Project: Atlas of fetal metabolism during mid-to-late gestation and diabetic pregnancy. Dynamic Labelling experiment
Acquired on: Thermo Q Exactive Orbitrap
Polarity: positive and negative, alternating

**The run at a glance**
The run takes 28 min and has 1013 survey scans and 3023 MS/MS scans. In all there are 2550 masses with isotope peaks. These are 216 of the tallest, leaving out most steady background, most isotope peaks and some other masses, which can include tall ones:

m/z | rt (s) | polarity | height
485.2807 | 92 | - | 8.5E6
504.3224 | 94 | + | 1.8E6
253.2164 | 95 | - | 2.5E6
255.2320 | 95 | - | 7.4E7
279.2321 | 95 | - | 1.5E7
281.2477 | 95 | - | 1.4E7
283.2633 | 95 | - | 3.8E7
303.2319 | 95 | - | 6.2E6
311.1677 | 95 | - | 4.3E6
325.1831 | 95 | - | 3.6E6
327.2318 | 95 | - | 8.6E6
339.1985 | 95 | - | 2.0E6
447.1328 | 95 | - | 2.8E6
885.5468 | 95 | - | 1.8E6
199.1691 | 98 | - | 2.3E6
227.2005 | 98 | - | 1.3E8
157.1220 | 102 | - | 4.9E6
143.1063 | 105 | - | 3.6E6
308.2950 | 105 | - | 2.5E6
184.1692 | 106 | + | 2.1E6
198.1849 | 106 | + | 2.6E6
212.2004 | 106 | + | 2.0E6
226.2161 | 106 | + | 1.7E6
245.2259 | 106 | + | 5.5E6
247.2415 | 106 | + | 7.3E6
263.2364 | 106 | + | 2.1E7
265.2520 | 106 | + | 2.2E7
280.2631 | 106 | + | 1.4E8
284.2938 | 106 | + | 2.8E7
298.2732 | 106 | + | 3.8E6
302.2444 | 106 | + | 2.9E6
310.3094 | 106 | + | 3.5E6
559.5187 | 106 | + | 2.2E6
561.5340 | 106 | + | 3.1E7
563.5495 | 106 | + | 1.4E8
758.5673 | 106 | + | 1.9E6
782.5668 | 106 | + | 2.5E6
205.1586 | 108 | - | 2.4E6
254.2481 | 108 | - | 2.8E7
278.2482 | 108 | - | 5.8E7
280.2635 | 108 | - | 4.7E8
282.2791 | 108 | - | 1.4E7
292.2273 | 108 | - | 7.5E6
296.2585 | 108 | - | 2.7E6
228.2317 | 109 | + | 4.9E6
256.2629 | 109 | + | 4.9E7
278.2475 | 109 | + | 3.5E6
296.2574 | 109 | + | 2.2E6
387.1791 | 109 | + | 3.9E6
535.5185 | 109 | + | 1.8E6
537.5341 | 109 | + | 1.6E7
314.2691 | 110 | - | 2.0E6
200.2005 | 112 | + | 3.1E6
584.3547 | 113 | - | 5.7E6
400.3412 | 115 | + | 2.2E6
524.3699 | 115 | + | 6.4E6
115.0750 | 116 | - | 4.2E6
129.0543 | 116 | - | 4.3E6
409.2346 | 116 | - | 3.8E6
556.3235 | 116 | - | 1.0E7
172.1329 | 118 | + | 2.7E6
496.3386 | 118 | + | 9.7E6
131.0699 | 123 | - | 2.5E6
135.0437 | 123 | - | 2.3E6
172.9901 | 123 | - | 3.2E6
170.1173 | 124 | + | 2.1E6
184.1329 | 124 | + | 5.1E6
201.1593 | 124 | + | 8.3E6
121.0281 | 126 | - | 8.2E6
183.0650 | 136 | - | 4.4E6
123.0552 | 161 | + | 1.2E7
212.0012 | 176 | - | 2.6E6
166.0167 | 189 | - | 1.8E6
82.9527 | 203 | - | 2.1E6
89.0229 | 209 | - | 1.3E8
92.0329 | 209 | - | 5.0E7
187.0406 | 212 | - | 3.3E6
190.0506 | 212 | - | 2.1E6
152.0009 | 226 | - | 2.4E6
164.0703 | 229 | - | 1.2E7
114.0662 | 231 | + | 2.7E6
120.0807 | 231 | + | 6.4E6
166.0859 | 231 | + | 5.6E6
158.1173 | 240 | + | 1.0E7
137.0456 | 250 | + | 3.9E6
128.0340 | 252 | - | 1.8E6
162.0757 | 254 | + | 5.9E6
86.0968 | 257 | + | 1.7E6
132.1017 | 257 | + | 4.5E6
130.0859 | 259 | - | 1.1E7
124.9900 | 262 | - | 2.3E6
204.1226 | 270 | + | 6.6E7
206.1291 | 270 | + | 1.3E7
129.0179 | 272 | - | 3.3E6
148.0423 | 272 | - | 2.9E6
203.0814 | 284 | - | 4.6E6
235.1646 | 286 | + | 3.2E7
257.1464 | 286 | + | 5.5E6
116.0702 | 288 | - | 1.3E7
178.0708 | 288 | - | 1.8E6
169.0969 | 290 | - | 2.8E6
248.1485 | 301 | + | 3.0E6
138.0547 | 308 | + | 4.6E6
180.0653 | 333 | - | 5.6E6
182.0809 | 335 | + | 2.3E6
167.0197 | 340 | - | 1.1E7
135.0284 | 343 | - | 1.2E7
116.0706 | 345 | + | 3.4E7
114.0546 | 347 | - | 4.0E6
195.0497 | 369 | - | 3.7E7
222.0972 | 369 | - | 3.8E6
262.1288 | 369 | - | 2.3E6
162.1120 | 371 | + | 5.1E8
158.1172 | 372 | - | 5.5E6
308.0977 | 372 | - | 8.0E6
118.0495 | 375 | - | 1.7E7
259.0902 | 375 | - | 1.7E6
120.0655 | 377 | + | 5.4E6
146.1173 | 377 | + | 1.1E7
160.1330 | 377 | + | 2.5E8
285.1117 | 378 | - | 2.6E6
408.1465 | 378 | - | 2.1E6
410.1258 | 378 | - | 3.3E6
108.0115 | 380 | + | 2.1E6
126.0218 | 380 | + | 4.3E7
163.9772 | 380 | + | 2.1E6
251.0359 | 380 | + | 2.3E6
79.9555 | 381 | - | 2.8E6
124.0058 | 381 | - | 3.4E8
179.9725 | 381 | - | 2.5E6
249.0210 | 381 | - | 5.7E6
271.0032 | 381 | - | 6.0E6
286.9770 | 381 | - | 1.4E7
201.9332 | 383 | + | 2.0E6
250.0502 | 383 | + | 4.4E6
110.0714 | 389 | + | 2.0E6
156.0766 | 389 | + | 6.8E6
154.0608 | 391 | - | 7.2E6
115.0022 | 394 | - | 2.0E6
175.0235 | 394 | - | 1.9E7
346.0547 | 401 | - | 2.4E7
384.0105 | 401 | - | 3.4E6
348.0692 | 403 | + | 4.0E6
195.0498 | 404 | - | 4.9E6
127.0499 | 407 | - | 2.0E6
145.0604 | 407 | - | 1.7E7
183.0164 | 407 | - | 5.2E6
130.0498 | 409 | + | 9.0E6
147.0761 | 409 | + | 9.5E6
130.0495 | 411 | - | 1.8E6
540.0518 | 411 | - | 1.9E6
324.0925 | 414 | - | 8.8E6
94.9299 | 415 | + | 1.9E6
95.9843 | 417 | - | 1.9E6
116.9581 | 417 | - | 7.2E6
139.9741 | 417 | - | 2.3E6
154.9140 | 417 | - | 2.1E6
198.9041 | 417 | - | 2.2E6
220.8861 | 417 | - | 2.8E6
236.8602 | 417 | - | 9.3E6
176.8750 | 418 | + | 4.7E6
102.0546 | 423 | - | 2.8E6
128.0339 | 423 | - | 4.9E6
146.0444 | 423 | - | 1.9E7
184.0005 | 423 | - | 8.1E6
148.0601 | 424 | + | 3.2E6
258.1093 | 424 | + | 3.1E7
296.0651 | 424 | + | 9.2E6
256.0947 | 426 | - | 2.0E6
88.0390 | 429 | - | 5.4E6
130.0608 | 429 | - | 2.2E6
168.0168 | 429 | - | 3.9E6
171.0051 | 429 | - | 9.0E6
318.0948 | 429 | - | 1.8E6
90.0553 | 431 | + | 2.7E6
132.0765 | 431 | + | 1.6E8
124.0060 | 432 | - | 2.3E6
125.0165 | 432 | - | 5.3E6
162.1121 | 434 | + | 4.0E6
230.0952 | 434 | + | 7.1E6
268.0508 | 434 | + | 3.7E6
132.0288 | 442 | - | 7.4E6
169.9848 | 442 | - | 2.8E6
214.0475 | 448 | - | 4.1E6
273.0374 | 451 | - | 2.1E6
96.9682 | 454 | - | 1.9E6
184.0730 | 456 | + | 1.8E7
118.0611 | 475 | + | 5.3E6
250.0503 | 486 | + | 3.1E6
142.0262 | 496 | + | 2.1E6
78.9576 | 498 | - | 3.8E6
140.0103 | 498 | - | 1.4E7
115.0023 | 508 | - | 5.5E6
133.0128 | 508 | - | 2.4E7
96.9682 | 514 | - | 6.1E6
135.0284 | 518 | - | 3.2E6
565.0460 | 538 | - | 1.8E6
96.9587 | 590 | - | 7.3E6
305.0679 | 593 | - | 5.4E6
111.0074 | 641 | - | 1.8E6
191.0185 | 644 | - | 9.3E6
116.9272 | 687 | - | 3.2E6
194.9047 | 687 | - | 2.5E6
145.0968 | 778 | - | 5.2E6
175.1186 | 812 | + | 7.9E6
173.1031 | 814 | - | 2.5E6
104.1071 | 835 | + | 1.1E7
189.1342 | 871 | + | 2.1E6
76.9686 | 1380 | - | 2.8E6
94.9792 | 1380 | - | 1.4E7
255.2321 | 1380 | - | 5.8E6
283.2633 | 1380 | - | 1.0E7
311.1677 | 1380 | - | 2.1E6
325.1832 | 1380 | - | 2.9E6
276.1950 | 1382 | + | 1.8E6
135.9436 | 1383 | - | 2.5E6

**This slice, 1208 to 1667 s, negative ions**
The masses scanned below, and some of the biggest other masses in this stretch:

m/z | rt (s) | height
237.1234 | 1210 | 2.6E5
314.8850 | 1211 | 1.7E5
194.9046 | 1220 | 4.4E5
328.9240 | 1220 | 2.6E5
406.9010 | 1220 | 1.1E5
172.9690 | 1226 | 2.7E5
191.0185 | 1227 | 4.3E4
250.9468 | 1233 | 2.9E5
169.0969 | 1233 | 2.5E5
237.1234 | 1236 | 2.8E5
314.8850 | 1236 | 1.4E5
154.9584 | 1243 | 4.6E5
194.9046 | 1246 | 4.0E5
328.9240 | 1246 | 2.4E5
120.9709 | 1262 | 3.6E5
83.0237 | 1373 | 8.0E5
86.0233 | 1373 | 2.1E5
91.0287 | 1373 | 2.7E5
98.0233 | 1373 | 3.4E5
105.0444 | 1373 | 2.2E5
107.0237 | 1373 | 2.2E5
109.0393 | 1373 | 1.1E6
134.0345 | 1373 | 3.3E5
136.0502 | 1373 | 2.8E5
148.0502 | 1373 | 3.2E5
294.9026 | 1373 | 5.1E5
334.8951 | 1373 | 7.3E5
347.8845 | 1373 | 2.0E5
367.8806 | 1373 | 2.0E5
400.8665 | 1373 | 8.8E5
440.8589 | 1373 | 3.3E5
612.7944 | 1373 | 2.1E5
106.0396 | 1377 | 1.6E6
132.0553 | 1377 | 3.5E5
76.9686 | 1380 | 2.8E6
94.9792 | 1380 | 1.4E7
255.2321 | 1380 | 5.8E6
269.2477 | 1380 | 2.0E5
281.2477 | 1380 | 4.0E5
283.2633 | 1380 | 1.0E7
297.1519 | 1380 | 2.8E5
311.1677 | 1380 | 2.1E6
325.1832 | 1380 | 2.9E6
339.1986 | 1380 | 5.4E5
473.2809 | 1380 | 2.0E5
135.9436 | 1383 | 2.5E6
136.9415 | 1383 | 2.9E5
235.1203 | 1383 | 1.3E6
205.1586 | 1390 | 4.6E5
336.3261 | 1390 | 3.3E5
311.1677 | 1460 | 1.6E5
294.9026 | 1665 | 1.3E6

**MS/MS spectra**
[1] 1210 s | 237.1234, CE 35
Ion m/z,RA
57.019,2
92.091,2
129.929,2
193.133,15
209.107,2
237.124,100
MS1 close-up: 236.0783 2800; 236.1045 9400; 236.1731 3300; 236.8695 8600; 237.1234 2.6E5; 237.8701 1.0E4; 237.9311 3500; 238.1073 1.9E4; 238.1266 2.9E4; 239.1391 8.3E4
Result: Tentative composition C12H17N2O3-. This scan alone may not settle the call.

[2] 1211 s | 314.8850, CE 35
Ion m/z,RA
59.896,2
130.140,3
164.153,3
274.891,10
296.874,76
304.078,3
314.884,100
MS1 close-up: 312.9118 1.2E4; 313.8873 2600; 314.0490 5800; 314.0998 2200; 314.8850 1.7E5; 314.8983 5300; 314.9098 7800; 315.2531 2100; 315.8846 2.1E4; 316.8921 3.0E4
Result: Reads as inorganic or metal-containing ion. (p = 0.65)

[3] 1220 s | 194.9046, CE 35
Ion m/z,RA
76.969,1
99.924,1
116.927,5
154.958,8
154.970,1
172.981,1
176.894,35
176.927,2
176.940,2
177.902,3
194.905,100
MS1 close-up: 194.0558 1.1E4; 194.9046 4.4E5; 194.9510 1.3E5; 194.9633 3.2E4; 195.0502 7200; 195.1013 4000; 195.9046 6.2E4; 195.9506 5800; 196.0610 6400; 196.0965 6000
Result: Reads as inorganic or metal-containing ion. (p = 0.80)

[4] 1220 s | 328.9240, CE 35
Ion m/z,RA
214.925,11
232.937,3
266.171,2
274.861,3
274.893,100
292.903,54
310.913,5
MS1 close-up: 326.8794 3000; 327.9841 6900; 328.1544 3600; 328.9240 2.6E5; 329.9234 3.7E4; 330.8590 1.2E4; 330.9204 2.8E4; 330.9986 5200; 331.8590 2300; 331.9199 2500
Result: Reads as inorganic or metal-containing ion. (p = 0.80)

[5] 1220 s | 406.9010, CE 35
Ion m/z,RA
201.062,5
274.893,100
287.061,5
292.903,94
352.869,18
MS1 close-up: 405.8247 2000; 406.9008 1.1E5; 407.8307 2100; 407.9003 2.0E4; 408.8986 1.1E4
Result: Reads as inorganic or metal-containing ion. (p = 0.80)

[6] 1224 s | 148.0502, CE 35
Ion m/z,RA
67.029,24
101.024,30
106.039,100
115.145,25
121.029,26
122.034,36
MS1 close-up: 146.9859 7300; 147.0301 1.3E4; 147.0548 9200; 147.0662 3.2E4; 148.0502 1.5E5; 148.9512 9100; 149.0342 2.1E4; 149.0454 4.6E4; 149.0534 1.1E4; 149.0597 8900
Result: Mass differences fit C2H2O to 106.039. By mass alone: 101.024 C4H5O3-.

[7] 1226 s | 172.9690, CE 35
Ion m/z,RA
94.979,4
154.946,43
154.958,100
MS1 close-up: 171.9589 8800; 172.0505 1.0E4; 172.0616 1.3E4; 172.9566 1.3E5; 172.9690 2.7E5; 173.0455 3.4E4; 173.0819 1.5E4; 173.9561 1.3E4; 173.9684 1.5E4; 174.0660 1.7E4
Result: Reads as inorganic or metal-containing ion. (p = 0.80)

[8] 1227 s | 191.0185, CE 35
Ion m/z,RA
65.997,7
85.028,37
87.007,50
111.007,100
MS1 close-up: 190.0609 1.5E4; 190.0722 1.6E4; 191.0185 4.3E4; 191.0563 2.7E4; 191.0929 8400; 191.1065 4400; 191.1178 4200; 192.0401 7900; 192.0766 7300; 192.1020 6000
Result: Ion formula C6H7O7-; adduct and structure open. This scan alone may not settle the call. The spectrum may be mixed.

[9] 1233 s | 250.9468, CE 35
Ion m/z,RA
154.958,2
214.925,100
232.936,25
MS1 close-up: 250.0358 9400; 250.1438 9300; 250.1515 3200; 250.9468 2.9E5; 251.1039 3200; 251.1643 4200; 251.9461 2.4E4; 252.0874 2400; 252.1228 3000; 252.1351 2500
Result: Reads as inorganic or metal-containing ion. (p = 0.80)

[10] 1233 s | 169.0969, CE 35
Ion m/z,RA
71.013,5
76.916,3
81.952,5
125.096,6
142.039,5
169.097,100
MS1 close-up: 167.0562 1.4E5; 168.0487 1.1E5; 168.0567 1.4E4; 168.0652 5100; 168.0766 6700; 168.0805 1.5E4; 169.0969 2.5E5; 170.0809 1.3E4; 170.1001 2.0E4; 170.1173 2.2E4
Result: Tentative composition C8H13N2O2-. This spectrum alone may not be enough to confirm it.

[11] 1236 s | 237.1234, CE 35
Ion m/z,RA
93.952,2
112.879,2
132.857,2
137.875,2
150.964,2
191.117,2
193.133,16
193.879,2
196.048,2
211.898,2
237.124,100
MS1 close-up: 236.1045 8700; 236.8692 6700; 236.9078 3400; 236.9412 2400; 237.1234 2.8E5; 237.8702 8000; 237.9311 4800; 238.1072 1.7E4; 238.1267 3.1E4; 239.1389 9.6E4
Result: Tentative composition C12H17N2O3-.

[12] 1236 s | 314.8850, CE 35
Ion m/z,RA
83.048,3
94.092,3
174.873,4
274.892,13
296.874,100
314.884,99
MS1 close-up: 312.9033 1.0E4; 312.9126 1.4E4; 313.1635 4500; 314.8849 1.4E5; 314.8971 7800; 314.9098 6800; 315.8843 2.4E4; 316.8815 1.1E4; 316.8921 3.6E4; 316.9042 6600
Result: Reads as inorganic or metal-containing ion. (p = 0.65)

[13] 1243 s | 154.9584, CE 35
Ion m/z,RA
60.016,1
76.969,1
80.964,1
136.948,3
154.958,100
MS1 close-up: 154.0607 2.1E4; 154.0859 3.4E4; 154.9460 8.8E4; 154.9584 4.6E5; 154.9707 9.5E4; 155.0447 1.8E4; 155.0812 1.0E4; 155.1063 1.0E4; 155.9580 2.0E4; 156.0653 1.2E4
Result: Reads as inorganic or metal-containing ion. This scan alone may not settle the call. (p = 0.78)

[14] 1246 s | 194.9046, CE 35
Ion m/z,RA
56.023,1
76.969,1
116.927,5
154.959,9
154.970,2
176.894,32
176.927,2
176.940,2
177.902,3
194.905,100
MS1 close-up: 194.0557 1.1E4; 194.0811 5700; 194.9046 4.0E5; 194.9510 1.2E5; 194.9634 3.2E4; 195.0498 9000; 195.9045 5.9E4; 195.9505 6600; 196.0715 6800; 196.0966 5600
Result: Reads as inorganic or metal-containing ion. (p = 0.80)

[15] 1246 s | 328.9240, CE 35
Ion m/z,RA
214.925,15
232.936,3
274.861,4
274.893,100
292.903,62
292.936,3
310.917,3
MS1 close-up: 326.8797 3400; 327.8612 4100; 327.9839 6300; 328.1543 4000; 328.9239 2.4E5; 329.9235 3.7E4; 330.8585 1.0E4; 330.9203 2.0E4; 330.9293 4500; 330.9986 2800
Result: Reads as inorganic or metal-containing ion. (p = 0.80)

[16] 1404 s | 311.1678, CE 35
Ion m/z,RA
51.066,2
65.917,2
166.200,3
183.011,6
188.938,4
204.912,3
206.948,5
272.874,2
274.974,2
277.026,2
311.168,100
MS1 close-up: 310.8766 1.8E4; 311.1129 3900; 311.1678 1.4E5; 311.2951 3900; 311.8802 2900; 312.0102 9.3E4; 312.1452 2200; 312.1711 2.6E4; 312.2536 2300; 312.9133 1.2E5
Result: C17H27O3S-; most likely C17H28O3S as [M-H]-. No structure assigned.

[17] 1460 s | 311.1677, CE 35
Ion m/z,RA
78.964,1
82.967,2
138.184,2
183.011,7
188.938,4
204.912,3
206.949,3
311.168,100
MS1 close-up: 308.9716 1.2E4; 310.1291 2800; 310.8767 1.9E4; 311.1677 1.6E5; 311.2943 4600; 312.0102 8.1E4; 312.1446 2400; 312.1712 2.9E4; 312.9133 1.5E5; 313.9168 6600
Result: C17H27O3S-; most likely C17H28O3S as [M-H]-. No structure assigned.

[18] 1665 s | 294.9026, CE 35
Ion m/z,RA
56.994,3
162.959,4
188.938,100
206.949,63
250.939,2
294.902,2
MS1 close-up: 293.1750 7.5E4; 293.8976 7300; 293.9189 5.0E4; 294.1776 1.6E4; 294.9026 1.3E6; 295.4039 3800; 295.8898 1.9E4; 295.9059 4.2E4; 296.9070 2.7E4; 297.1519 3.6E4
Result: Reads as inorganic or metal-containing ion. (p = 0.80)

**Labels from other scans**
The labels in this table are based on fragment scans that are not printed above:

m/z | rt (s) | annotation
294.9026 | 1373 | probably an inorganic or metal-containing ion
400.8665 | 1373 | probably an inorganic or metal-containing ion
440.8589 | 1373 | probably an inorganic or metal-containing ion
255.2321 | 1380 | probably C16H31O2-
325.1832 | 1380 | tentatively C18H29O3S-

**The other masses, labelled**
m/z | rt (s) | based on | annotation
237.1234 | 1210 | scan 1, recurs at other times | tentatively C12H17N2O3- (perhaps background, or a peak's tail)
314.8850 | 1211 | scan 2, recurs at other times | probably an inorganic or metal-containing ion (perhaps background, or a peak's tail)
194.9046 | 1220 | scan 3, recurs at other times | probably an inorganic or metal-containing ion (perhaps background, or a peak's tail)
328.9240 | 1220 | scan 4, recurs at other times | probably an inorganic or metal-containing ion (perhaps background, or a peak's tail)
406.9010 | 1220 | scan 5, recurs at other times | probably an inorganic or metal-containing ion (perhaps background, or a peak's tail)
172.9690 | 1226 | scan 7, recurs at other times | probably an inorganic or metal-containing ion (perhaps background, or a peak's tail)
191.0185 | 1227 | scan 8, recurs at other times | probably C6H7O7- (the spectrum may be mixed) (perhaps background, or a peak's tail)
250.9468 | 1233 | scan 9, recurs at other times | probably an inorganic or metal-containing ion (perhaps background, or a peak's tail)
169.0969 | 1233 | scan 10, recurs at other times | tentatively C8H13N2O2- (perhaps background, or a peak's tail)
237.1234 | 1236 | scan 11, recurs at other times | tentatively C12H17N2O3- (perhaps background, or a peak's tail)
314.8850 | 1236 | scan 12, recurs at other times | probably an inorganic or metal-containing ion (perhaps background, or a peak's tail)
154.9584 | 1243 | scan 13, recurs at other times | probably an inorganic or metal-containing ion (perhaps background, or a peak's tail)
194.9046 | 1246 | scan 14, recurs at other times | probably an inorganic or metal-containing ion (perhaps background, or a peak's tail)
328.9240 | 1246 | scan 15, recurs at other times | probably an inorganic or metal-containing ion (perhaps background, or a peak's tail)
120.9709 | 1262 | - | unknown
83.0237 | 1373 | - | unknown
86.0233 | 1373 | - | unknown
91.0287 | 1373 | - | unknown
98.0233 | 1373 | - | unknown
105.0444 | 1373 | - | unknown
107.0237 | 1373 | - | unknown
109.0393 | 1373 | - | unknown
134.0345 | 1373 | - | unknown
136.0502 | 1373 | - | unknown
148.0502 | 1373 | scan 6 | unknown
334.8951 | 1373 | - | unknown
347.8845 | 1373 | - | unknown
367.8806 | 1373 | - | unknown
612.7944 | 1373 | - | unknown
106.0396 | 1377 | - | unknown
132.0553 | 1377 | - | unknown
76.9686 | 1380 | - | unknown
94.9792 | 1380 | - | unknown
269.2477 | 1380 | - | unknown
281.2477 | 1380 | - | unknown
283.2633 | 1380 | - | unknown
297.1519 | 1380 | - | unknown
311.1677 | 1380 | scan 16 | probably C17H28O3S [M-H]-
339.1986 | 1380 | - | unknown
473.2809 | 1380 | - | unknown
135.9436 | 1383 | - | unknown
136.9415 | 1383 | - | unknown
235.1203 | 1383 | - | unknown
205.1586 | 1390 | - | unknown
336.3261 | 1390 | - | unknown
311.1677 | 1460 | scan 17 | probably C17H28O3S [M-H]-
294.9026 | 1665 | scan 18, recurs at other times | probably an inorganic or metal-containing ion (perhaps background, or a peak's tail)